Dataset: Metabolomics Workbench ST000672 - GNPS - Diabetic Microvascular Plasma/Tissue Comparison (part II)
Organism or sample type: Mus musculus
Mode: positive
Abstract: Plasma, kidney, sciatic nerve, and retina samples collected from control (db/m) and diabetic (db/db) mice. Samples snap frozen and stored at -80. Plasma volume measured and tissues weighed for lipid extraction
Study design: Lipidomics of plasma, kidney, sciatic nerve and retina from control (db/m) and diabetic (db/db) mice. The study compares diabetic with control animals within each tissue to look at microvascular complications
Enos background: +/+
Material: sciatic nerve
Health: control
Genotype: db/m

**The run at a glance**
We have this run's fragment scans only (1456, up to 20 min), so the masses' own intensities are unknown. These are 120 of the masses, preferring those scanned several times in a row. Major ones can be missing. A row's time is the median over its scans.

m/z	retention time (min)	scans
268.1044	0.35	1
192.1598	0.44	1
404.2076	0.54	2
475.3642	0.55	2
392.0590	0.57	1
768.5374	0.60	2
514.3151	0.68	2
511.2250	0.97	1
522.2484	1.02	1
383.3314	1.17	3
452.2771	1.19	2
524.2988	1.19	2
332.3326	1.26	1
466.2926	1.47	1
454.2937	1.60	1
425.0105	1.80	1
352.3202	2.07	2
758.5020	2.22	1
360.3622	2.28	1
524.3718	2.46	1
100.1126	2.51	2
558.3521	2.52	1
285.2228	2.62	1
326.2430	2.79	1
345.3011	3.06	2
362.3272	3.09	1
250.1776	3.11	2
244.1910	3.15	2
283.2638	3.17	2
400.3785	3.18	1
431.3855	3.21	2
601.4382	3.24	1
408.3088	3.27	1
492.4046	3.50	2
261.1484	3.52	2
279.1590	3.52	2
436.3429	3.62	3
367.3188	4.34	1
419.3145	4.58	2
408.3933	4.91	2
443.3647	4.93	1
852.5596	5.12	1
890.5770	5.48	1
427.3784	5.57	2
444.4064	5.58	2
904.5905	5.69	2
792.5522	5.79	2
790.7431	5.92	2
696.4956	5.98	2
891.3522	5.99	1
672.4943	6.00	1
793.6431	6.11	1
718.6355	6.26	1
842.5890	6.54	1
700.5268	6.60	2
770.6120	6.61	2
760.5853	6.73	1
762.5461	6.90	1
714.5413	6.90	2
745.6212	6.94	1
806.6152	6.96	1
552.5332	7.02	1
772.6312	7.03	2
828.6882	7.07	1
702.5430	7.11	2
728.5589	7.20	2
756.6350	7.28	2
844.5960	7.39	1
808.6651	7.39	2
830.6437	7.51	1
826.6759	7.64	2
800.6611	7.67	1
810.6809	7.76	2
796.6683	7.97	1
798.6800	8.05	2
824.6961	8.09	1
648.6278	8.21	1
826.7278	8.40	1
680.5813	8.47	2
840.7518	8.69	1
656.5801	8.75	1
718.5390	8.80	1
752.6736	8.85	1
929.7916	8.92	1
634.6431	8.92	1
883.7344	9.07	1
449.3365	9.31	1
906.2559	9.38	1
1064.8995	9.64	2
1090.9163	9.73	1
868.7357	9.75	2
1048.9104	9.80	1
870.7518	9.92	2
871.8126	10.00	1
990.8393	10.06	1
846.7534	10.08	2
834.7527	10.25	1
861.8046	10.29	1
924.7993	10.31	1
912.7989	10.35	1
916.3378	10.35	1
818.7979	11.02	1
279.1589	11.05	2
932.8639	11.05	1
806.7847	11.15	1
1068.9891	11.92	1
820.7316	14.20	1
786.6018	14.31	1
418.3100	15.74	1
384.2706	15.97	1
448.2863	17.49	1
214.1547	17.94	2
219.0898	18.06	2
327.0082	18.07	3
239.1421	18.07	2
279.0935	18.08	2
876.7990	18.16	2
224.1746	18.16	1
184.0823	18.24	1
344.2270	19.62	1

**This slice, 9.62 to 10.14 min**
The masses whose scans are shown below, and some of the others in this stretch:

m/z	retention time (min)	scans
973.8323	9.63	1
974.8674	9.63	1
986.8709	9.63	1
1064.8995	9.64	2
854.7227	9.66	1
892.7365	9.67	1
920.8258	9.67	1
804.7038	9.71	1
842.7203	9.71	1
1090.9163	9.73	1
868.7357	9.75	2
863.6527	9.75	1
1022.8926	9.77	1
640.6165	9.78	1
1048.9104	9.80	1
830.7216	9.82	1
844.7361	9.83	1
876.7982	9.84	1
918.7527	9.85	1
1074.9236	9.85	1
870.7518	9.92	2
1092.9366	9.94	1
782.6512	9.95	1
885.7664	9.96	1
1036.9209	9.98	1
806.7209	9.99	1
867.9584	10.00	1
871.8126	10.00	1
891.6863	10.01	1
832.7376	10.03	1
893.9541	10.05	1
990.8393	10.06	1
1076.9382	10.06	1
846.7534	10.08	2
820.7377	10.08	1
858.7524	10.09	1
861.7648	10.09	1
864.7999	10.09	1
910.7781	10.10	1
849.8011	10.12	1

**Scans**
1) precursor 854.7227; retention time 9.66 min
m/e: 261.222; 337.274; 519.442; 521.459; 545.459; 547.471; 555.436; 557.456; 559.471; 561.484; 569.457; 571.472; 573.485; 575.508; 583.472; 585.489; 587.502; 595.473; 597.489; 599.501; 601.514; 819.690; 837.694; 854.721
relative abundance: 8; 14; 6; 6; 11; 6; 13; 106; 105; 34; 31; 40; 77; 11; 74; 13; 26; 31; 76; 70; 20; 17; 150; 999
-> Level 3: TG 51:6 | C54H92O6 | [M+NH4]+.
Fragment ions: m/z 261.222 C18H29O+; m/z 337.274 C21H37O3+; m/z 519.442 C33H59O4+; m/z 521.459 C33H61O4+; m/z 545.459 C35H61O4+; m/z 547.471 C35H63O4+; m/z 557.456 C36H61O4+; m/z 559.471 C36H63O4+; m/z 569.457 C37H61O4+; m/z 571.472 C37H63O4+; m/z 573.485 C37H65O4+; m/z 583.472 C38H63O4+; m/z 585.489 C38H65O4+; m/z 587.502 C38H67O4+; m/z 595.473 C39H63O4+; m/z 597.489 C39H65O4+; m/z 599.501 C39H67O4+; m/z 819.690 C54H91O5+; m/z 837.694 C54H93O6+; m/z 854.721 precursor

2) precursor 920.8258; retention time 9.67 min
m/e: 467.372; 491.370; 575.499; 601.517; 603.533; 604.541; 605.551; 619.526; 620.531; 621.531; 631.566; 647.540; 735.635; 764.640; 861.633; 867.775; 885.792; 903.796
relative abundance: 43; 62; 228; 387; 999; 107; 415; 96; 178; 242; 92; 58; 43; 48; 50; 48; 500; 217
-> Ion formula C57H110NO7+; adduct and structure open.
Fragment ions: m/z 467.372 C28H51O5+; m/z 603.533 C39H71O4+; m/z 604.541 C39H72O4+•; m/z 605.551 C39H73O4+; m/z 621.531 C38H71NO5+•; m/z 631.566 C41H75O4+; m/z 764.640 C46H86NO7+; m/z 885.792 C57H105O6+

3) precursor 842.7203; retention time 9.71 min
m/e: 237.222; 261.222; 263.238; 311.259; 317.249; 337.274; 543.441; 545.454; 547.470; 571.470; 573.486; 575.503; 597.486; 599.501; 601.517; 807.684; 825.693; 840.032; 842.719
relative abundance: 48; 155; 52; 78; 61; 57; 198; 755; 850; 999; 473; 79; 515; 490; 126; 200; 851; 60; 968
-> Level 3: TG 50:5 | C53H92O6 | [M+NH4]+. Sum composition; the individual chains are not resolved.
Fragment ions: m/z 237.222 C16H29O+; m/z 261.222 C18H29O+; m/z 263.238 C18H31O+; m/z 311.259 C19H35O3+; m/z 317.249 C21H33O2+; m/z 337.274 C21H37O3+; m/z 543.441 C35H59O4+; m/z 545.454 C35H61O4+; m/z 547.470 C35H63O4+; m/z 571.470 C37H63O4+; m/z 573.486 C37H65O4+; m/z 575.503 C37H67O4+; m/z 597.486 C39H65O4+; m/z 599.501 C39H67O4+; m/z 601.517 C39H69O4+; m/z 807.684 C53H91O5+; m/z 825.693 C53H93O6+; m/z 842.719 precursor

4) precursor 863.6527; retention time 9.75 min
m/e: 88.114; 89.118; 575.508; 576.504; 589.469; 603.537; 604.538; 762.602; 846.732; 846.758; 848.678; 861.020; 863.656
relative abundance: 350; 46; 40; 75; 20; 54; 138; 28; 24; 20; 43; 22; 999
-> Comes out with scan 3, and together they fit one molecule, C53H92O6, as [M+NH4]+ there and [M+K]+ here. So this ion is probably C53H92KO6+.

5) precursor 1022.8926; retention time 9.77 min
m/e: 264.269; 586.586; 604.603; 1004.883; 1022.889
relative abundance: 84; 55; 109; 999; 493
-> Likely formula C62H119NO9 ([M+H]+, ion C62H120NO9+). Likely class: Sphingolipids.
Structure candidates for C62H119NO9 [M+H]+, most likely first: CCCCCCCCCCCCCC=CC(O)C(COC1OC(CO)C(O)C(O)C1OC(=O)CCCCCCCCCCCCCCC)NC(=O)CCCCCCCCCCCCCCCCCCCCC (in silico): 0.20; CCCCCCCCCCCCCC=CC(O)C(COC1OC(COC(=O)CCCCCCCCCCCCCCC)C(O)C(O)C1O)NC(=O)CCCCCCCCCCCCCCCCCCCCC (in silico): 0.04; something else: 0.76
Fragment ions: m/z 264.269 C18H34N+; m/z 604.603 C40H78NO2+; m/z 1004.883 C62H118NO8+; m/z 1022.889 precursor

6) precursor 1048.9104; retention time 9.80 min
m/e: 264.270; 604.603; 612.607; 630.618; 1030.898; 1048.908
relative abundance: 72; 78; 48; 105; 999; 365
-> Ion formula probably C64H122NO9+. Likely class: Sphingolipids.
Fragment ions: m/z 264.270 C18H34N+; m/z 604.603 C40H78NO2+; m/z 612.607 C42H78NO+; m/z 630.618 C42H80NO2+; m/z 1030.898 C64H120NO8+; m/z 1048.908 precursor

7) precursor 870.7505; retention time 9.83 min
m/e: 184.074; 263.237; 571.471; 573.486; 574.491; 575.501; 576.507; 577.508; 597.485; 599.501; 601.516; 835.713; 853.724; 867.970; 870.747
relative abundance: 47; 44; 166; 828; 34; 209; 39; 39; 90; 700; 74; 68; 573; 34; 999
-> Ion formula probably C55H98NO6+.

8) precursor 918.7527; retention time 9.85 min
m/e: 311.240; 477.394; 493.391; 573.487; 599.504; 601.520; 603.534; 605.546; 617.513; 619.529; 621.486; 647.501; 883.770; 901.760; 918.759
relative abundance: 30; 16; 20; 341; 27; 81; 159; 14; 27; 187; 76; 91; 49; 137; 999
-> Ion formula C59H100NO6+; adduct and structure open.
Fragment ions: m/z 311.240 C22H31O+; m/z 477.394 C30H53O4+; m/z 493.391 C30H53O5+; m/z 573.487 C37H65O4+; m/z 599.504 C39H67O4+; m/z 601.520 C39H69O4+; m/z 603.534 C39H71O4+; m/z 617.513 C39H69O5+; m/z 619.529 C39H71O5+; m/z 621.486 C41H65O4+; m/z 647.501 C43H67O4+; m/z 901.760 C59H99NO5+•; m/z 918.759 precursor

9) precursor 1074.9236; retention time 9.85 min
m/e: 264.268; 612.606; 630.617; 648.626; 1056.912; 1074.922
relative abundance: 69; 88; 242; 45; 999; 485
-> Likely formula C66H123NO9 ([M+H]+, ion C66H124NO9+).
Structure candidates for C66H123NO9 [M+H]+, most likely first: CCCCCCC=CCCCCCCCCCC(=O)OC1C(OCC(NC(=O)CCCCCCCCCCCCCC=CCCCCCCCC)C(O)C=CCCCCCCCCCCCCC)OC(CO)C(O)C1O (in silico): 0.17; something else: 0.83
Fragment ions: m/z 264.268 C18H34N+; m/z 630.617 C42H80NO2+; m/z 648.626 C42H82NO3+; m/z 1056.912 C66H122NO8+; m/z 1074.922 precursor

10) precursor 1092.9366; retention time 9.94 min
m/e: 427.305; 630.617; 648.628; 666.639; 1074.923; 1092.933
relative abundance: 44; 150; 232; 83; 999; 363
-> Likely formula C66H125NO10 ([M+H]+, ion C66H126NO10+). Likely class: Sphingolipids.
Structure candidates for C66H125NO10 [M+H]+, most likely first: CCCCCCC=CCCCCCCCCCC(=O)OC1C(OCC(NC(=O)C(O)CCCCCCCCCCCCCCCCCCCCCC)C(O)C=CCCCCCCCCCCCCC)OC(CO)C(O)C1O: 0.15; something else: 0.85
Fragment ions: m/z 427.305 C24H43O6+; m/z 630.617 C42H80NO2+; m/z 648.628 C42H82NO3+; m/z 666.639 C42H84NO4+; m/z 1074.923 C66H124NO9+; m/z 1092.933 precursor

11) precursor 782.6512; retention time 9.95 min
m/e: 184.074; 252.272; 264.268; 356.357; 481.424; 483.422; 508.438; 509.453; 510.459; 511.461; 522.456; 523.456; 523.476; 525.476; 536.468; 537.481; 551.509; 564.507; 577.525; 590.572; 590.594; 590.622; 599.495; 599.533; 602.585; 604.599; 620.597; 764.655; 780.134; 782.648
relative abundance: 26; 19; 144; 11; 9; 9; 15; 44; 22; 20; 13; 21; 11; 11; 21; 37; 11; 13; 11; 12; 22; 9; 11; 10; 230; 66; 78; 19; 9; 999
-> The fragments point to hexosylceramide: HexCer 18:1;O2/22:1, C46H87NO8, [M+H]+.
Fragment ions: m/z 264.268 C18H34N+; m/z 481.424 C30H57O4+; m/z 508.438 C31H58NO4+; m/z 522.456 C32H60NO4+; m/z 523.476 C33H63O4+; m/z 536.468 C33H62NO4+; m/z 590.622 C40H80NO+; m/z 602.585 C40H76NO2+; m/z 604.599 C44H76+•; m/z 620.597 C40H78NO3+; m/z 782.648 precursor

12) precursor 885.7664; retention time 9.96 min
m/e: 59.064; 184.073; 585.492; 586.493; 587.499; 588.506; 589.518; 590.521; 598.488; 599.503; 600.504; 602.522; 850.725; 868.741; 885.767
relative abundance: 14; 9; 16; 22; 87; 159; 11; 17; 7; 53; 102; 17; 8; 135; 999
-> Ion formula probably C55H101N2O6+. Another ion of the same compound would help confirm this.
Fragment ions: m/z 585.492 C38H65O4+; m/z 587.499 C33H67N2O6+; m/z 598.488 C38H64NO4+; m/z 600.504 C38H66NO4+; m/z 850.725 C55H96NO5+; m/z 868.741 C55H98NO6+; m/z 885.767 precursor

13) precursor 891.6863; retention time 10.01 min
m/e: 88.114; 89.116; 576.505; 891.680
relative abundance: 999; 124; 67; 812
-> Ion formula C55H96KO6+; adduct and structure open. Another ion of the same compound would help confirm this.

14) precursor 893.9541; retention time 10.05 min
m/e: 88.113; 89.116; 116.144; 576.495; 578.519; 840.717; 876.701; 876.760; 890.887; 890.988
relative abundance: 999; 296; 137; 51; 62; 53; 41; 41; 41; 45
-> Low-mass fragments fit 116.144 C7H18N+, 88.113 C5H14N+.

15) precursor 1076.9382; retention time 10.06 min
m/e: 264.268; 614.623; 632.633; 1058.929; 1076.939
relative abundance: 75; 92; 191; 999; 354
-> [M+H]+ of HexCer 60:3;O3, C66H125NO9.
Fragment ions: m/z 264.268 C18H34N+; m/z 614.623 C42H80NO+; m/z 632.633 C42H82NO2+; m/z 1058.929 C66H124NO8+; m/z 1076.939 precursor

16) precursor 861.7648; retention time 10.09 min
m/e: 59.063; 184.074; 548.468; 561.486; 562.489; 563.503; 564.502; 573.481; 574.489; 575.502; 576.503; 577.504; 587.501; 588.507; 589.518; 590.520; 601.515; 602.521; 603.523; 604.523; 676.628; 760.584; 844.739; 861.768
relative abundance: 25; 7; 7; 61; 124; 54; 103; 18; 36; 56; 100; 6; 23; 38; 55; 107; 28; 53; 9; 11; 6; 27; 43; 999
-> Neutral losses: NH3 to 844.739. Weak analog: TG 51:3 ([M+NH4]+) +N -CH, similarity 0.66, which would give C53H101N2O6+.

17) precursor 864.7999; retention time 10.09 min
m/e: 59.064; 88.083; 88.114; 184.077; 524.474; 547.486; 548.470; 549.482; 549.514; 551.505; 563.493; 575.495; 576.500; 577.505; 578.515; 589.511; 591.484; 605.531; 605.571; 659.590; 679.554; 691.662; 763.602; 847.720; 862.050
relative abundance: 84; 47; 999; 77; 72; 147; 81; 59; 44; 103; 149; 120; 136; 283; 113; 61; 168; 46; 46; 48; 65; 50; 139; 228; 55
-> Ion formula probably C54H106NO6+.

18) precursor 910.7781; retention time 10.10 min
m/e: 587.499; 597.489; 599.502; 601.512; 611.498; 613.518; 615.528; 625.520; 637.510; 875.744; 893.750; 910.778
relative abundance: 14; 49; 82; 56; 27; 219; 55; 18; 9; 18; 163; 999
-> Neutral losses: NH3 to 893.750. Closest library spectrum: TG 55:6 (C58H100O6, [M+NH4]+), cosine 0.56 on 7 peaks; too weak to name it.

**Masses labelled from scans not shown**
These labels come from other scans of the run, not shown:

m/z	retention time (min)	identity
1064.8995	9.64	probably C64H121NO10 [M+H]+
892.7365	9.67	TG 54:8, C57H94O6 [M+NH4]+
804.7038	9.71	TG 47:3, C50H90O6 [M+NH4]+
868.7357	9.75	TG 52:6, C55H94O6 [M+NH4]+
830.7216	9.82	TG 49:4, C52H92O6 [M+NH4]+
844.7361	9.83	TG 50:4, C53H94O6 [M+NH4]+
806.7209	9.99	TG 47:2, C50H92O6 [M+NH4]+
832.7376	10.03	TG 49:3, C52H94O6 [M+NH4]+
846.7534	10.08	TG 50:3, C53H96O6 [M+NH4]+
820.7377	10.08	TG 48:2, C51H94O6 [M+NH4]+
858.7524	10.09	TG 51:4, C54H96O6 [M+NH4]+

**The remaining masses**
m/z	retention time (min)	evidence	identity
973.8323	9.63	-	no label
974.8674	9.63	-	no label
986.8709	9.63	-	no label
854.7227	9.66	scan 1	TG 51:6, C54H92O6 [M+NH4]+
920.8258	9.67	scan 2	C57H110NO7+
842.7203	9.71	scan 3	TG 50:5, C53H92O6 [M+NH4]+
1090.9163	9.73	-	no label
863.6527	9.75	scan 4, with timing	probably [M+K]+ of the molecule that gives 842.7203 (TG 50:5)
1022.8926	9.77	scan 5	probably C62H119NO9 [M+H]+
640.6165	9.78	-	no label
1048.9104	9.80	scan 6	tentatively C64H122NO9+
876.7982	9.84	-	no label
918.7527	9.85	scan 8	C59H100NO6+
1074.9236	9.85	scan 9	probably C66H123NO9 [M+H]+
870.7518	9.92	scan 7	perhaps an isotope peak of C55H98NO6+
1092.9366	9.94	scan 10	probably C66H125NO10 [M+H]+
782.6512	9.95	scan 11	HexCer 18:1;O2/22:1, C46H87NO8 [M+H]+
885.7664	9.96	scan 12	tentatively C55H101N2O6+
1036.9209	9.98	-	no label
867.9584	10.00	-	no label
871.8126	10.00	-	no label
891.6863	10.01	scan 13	probably C55H96KO6+
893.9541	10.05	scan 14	no label
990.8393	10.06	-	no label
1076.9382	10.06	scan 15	HexCer 60:3;O3, C66H125NO9 [M+H]+
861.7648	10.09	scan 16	no label
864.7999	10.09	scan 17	tentatively C54H106NO6+
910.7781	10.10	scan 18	no label
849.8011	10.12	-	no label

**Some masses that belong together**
- At 9.71 min, 2 masses probably come from one molecule, TG 50:5 (C53H92O6): 842.7203 [M+NH4]+ and 863.6527 [M+K]+.